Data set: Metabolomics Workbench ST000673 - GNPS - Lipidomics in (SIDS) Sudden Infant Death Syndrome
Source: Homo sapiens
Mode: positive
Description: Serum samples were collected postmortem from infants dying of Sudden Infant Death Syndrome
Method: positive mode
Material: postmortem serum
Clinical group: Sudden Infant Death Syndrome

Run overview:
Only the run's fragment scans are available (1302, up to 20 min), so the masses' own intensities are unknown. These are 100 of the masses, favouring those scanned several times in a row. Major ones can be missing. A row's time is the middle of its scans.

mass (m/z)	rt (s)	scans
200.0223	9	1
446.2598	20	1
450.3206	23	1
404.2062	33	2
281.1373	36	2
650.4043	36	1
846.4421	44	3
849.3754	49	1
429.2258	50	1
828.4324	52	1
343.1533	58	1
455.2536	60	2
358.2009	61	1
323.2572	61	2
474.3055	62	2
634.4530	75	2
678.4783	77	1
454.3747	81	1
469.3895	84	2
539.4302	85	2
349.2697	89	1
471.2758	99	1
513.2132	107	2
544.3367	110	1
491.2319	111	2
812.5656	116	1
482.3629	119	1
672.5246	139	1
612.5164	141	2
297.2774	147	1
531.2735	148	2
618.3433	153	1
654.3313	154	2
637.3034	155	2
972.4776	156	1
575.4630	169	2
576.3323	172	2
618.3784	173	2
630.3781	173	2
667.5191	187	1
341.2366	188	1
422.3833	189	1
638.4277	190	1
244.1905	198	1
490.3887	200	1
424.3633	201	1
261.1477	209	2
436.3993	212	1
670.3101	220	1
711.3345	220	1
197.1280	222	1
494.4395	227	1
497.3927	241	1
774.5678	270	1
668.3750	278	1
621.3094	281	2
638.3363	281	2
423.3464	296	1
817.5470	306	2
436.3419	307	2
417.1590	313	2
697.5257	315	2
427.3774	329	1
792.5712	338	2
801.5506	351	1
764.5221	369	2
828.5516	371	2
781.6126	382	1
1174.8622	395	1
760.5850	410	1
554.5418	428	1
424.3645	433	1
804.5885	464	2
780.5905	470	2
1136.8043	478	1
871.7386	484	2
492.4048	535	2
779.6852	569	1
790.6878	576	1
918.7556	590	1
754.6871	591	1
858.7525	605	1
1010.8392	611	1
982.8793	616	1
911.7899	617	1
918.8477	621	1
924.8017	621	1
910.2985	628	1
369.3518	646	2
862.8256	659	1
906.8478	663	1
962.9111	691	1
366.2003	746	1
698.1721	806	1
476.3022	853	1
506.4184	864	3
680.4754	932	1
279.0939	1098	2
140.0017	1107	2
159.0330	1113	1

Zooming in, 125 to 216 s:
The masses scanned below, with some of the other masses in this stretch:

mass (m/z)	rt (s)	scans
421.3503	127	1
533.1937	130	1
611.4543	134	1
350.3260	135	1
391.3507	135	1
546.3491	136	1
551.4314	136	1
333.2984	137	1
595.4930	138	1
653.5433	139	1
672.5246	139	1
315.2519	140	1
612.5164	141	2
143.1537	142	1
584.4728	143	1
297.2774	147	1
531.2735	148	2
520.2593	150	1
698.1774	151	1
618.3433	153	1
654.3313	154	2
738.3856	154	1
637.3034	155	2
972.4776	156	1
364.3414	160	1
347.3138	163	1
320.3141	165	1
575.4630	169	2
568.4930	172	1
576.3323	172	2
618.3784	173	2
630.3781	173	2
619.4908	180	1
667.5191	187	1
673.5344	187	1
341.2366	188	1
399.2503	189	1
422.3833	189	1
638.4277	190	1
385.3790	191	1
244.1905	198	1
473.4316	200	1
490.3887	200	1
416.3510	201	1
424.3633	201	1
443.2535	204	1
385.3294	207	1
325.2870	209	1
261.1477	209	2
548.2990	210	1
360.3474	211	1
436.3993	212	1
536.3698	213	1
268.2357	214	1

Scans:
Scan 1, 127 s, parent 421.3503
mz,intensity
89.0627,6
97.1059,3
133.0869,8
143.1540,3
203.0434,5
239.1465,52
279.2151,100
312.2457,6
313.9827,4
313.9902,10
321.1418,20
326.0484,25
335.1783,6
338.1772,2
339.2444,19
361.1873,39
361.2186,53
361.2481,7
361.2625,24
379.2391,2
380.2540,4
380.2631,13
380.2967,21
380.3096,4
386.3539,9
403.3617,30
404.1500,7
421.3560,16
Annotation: Best ion formula, uncertain: C23H49O6+. This scan alone may not settle the call.

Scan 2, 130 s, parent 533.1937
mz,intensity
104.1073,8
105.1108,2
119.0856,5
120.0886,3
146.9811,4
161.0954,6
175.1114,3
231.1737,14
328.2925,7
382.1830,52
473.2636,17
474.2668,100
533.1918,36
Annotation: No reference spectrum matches. No confident formula. Fragments with one fitting formula: 119.0856 C9H11+, 104.1073 C5H14NO+.

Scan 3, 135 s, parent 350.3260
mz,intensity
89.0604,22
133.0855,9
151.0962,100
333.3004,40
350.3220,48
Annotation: Tentatively 2-[2-(2-tridecoxyethoxy)ethoxy]ethanol, CCCCCCCCCCCCCOCCOCCOCCO or a related isomer (C19H40O4, [M+NH4]+).
Fragment ions:
m/z 151.0962 C6H15O4+
m/z 333.3004 C19H41O4+ loss of NH3

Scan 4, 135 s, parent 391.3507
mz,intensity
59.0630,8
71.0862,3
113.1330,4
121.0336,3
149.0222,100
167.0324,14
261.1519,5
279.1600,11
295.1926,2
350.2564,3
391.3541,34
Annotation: Best ion formula, uncertain: C21H47N2O4+. This ion alone may not settle the call.

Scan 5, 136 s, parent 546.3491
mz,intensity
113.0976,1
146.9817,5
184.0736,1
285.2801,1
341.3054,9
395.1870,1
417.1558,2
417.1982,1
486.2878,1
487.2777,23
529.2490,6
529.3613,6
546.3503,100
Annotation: Probably LPC 18:0, C26H54NO7P, as [M+Na]+.
Fragment ions:
m/z 146.9817 C2H5NaO4P+
m/z 341.3054 C21H41O3+
m/z 487.2777 C23H45NaO7P+ loss of C3H9N
m/z 546.3503 precursor

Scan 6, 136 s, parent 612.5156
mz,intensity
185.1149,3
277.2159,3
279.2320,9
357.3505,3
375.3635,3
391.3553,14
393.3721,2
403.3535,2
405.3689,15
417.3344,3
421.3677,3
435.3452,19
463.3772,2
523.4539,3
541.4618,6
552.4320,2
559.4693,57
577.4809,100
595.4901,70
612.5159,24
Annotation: Ion C36H70NO6+, likely [M+NH4]+ of C36H66O6; structure open.
Fragment ions:
m/z 279.2320 C18H31O2+
m/z 391.3553 C26H47O2+
m/z 541.4618 C36H61O3+
m/z 559.4693 C36H63O4+ loss of 2 H2O + NH3
m/z 577.4809 C36H65O5+ loss of H2O + NH3
m/z 595.4901 C36H67O6+ loss of NH3
m/z 612.5159 precursor

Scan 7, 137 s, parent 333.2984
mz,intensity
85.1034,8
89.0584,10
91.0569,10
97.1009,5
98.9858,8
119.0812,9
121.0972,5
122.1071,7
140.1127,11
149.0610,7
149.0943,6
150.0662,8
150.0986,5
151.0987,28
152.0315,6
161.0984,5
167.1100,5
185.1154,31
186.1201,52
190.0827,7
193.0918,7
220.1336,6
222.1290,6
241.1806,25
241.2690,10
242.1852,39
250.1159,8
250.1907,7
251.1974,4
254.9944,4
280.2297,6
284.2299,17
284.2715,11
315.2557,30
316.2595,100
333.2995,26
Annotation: Appears at about the same time as scan 3, and the two masses fit one molecule, C19H40O4, as [M+NH4]+ there and [M+H]+ here. So this ion is probably C19H41O4+.

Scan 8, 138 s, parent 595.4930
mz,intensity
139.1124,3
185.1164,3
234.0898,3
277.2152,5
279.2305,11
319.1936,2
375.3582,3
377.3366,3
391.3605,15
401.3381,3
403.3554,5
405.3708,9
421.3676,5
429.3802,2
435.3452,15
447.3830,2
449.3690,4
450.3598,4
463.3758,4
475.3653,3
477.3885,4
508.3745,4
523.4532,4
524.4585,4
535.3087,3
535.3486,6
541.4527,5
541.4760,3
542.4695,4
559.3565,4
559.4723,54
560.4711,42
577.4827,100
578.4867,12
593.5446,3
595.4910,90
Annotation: Appears at about the same time as scan 6, and together they fit one molecule, C36H66O6, as [M+NH4]+ there and [M+H]+ here. That would make the ion C36H67O6+.
Fragment ions:
m/z 277.2152 C18H29O2+
m/z 279.2305 C18H31O2+
m/z 403.3554 C27H47O2+
m/z 405.3708 C27H49O2+
m/z 421.3676 C27H49O3+
m/z 435.3452 C27H47O4+
m/z 523.4532 C36H59O2+
m/z 559.4723 C36H63O4+ loss of 2 H2O
m/z 577.4827 C36H65O5+ loss of H2O
m/z 595.4910 precursor

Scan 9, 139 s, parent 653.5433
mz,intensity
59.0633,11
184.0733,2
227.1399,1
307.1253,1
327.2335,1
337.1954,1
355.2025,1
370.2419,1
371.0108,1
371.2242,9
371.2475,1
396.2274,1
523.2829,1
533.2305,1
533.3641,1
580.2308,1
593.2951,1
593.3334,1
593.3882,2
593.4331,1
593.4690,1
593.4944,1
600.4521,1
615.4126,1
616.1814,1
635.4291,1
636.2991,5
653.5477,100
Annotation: Best ion formula, uncertain: C38H73N2O6+. This ion alone may not settle the call.

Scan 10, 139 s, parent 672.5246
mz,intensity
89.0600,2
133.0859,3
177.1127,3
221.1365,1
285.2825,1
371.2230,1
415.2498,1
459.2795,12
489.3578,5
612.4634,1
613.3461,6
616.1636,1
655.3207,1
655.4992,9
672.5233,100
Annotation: Ion C34H74NO11+, likely [M+NH4]+ of C34H70O11; structure open.
Fragment ions:
m/z 89.0600 C4H9O2+
m/z 133.0859 C6H13O3+
m/z 177.1127 C8H17O4+
m/z 459.2795 C20H43O11+
m/z 655.4992 C34H71O11+ loss of NH3
m/z 672.5233 precursor
Candidates for C34H70O11 [M+NH4]+, with the chance of each:
CCCCCCCCCCCCCCOCCOCCOCCOCCOCCOCCOCCOCCOCCOCCO 35%
CCCCCCCCCCCCC(C)OCCOCCOCCOCCOCCOCCOCCOCCOCCOCCO (in silico) 5%
none of these 60%

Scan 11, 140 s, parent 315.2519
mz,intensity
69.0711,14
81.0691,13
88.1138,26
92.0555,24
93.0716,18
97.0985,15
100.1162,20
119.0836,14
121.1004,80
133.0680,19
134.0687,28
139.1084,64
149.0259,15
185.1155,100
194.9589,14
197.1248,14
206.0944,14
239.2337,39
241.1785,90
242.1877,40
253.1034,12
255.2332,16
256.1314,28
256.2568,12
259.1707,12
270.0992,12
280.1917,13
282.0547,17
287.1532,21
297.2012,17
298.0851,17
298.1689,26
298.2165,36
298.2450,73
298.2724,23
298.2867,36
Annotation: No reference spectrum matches. No confident formula. Fragments with one fitting formula: 81.0691 C6H9+.

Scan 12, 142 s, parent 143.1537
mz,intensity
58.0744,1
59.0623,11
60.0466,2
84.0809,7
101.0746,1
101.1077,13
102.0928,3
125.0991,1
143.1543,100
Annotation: Ion C8H19N2+, likely [M+H]+ of C8H18N2; structure open.
Fragment ions:
m/z 84.0809 C5H10N+ loss of C3H9N
m/z 101.1077 C5H13N2+ loss of C3H6
m/z 143.1543 precursor
Candidates for C8H18N2 [M+H]+, with the chance of each:
N,N'-di(propan-2-yl)ethene-1,2-diamine, CC(C)NC=CNC(C)C 6%
N,N'-di(propan-2-yl)ethanimidamide, CC(=NC(C)C)NC(C)C 6%
none of these 88%

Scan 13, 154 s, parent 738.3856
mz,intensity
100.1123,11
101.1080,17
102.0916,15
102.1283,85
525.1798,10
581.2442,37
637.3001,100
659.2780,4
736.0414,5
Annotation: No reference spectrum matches. No confident formula. Fragments with one fitting formula: 102.1283 C6H16N+, 102.0916 C5H12NO+, 101.1080 C5H13N2+, 100.1123 C6H14N+.

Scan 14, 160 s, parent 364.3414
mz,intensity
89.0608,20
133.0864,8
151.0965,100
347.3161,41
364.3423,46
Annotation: Likely 2-[2-(2-tetradecoxyethoxy)ethoxy]ethanol, CCCCCCCCCCCCCCOCCOCCOCCO or a close isomer (C20H42O4, [M+NH4]+).
Fragment ions:
m/z 151.0965 C6H15O4+
m/z 347.3161 C20H43O4+ loss of NH3
m/z 364.3423 precursor

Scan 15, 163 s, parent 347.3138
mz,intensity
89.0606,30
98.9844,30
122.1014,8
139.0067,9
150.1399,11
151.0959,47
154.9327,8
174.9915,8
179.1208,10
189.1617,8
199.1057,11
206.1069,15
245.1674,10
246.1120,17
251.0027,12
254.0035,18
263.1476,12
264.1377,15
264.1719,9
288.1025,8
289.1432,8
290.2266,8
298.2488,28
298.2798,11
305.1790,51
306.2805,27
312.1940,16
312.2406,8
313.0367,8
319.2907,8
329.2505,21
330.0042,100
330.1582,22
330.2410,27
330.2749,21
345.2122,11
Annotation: Elutes with scan 14, and the two masses fit one molecule, C20H42O4, as [M+NH4]+ there and [M+H]+ here. The ion is then C20H43O4+.

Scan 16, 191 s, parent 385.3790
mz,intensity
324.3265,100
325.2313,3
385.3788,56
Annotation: Composition C23H49N2O2+; not identified further.
Fragment ions:
m/z 324.3265 C21H42NO+ loss of C2H7NO
m/z 385.3788 precursor
Candidates for C23H48N2O2 [M+H]+, with the chance of each:
N,N-dimethyl-3-(octadecanoylamino)propan-1-amine oxide, CCCCCCCCCCCCCCCCCC(=O)NCCC[N+](C)(C)[O-] 33%
N-[2-(2-hydroxyethylamino)ethyl]nonadecanamide, CCCCCCCCCCCCCCCCCCC(=O)NCCNCCO 9%
CC(C)CCCCCCCCCCCCCCC(=O)NCCC[N+](C)(C)[O-] 4%
N-[3-(2-hydroxyethylamino)propyl]octadecanamide, CCCCCCCCCCCCCCCCCC(=O)NCCCNCCO 3%
none of these 51%

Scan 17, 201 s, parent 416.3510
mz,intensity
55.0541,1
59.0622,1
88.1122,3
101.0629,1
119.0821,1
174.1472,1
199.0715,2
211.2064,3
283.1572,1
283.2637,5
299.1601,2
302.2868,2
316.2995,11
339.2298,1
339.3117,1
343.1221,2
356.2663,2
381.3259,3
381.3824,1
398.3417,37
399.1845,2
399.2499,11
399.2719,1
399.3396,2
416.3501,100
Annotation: Composition C27H46NO2+; not identified further.
Fragment ions:
m/z 88.1122 C5H14N+
m/z 211.2064 C14H27O+
m/z 283.2637 C18H35O2+
m/z 316.2995 C22H38N+
m/z 398.3417 C27H44NO+ loss of H2O
m/z 416.3501 precursor

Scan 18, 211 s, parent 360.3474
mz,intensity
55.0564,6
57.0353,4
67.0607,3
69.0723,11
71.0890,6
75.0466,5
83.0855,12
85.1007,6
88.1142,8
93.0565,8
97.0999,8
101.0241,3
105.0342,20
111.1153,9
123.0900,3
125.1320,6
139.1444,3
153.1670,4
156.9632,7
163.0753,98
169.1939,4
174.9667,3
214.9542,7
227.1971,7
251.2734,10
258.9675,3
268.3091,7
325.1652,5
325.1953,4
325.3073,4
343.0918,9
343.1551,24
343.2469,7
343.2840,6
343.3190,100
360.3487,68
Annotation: Probably MG O-18:1, C21H42O3, as [M+NH4]+.

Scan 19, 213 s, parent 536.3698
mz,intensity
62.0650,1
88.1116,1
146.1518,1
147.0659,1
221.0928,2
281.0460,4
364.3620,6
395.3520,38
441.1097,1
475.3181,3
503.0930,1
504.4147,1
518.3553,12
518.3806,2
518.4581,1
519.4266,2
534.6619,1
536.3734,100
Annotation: Level 3: LPE 22:1 | C27H54NO7P | [M+H]+. The chain is known only by its carbons and double bonds.
Fragment ions:
m/z 221.0928 C9H18O4P+
m/z 395.3520 C25H47O3+
m/z 475.3181 C25H48O6P+ loss of C2H7NO
m/z 536.3734 precursor

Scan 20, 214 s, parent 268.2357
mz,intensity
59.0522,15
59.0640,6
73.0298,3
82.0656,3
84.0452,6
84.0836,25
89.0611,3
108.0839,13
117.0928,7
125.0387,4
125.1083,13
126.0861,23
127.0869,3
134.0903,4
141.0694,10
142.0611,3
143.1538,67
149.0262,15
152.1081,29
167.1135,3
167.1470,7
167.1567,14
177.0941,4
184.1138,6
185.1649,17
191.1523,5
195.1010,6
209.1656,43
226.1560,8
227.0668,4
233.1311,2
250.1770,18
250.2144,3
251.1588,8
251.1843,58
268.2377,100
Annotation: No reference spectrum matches. No confident formula. Fragments with one fitting formula: 143.1538 C8H19N2+.

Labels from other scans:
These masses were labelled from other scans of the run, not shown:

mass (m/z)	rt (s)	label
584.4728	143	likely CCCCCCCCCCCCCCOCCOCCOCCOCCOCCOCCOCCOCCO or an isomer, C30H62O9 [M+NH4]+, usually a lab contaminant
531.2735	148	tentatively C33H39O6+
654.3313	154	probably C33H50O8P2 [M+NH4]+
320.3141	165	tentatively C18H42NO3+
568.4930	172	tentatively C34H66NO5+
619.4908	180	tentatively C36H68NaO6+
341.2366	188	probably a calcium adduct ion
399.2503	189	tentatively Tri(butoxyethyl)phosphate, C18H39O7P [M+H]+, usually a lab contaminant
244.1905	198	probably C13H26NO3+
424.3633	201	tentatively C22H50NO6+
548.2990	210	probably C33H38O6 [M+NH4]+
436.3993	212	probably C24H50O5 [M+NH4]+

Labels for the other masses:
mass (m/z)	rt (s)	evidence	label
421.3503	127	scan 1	tentatively C23H49O6+
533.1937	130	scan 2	no label
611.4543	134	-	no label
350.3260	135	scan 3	tentatively 2-[2-(2-tridecoxyethoxy)ethoxy]ethanol or an isomer, C19H40O4 [M+NH4]+, usually a lab contaminant
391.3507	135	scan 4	tentatively C21H47N2O4+
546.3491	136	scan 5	likely LPC 18:0, C26H54NO7P [M+Na]+
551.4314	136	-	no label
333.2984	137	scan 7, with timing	probably [M+H]+ of the molecule that gives 350.3260 (tentatively 2-[2-(2-tridecoxyethoxy)ethoxy]ethanol or an isomer), usually a lab contaminant
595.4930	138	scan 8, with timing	probably [M+H]+ of the molecule that gives 612.5164 (C36H66O6)
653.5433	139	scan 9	tentatively C38H73N2O6+
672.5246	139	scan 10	probably C34H70O11 [M+NH4]+
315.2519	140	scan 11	no label
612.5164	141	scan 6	probably C36H66O6 [M+NH4]+
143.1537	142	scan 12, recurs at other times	probably C8H18N2 [M+H]+ (perhaps background, or a peak's tail)
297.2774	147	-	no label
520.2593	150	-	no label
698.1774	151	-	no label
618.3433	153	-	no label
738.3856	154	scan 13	no label
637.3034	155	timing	probably [M+H]+ of the molecule that gives 654.3313 (C33H50O8P2)
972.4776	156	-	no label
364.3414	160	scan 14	likely 2-[2-(2-tetradecoxyethoxy)ethoxy]ethanol or an isomer, C20H42O4 [M+NH4]+, usually a lab contaminant
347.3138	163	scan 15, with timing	probably [M+H]+ of the molecule that gives 364.3414 (likely 2-[2-(2-tetradecoxyethoxy)ethoxy]ethanol or an isomer), usually a lab contaminant
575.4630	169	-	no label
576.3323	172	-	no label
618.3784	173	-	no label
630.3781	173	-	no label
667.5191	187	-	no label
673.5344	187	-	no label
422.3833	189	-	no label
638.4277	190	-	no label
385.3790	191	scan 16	C23H49N2O2+
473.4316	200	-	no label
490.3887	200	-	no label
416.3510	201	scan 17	C27H46NO2+
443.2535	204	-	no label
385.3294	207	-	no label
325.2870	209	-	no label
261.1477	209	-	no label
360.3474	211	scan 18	likely MG O-18:1, C21H42O3 [M+NH4]+
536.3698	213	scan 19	LPE 22:1, C27H54NO7P [M+H]+
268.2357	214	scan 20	no label

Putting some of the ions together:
- At 135 s, 2 masses probably come from one molecule, tentatively 2-[2-(2-tridecoxyethoxy)ethoxy]ethanol or an isomer (C19H40O4), usually a lab contaminant: 350.3260 [M+NH4]+ and 333.2984 [M+H]+.
- At 141 s, 2 masses probably come from one molecule, C36H66O6: 612.5164 [M+NH4]+ and 595.4930 [M+H]+.
- At 154 s, 2 masses probably come from one molecule, C33H50O8P2: 654.3313 [M+NH4]+ and 637.3034 [M+H]+.
- At 160 s, 2 masses probably come from one molecule, likely 2-[2-(2-tetradecoxyethoxy)ethoxy]ethanol or an isomer (C20H42O4), usually a lab contaminant: 364.3414 [M+NH4]+ and 347.3138 [M+H]+.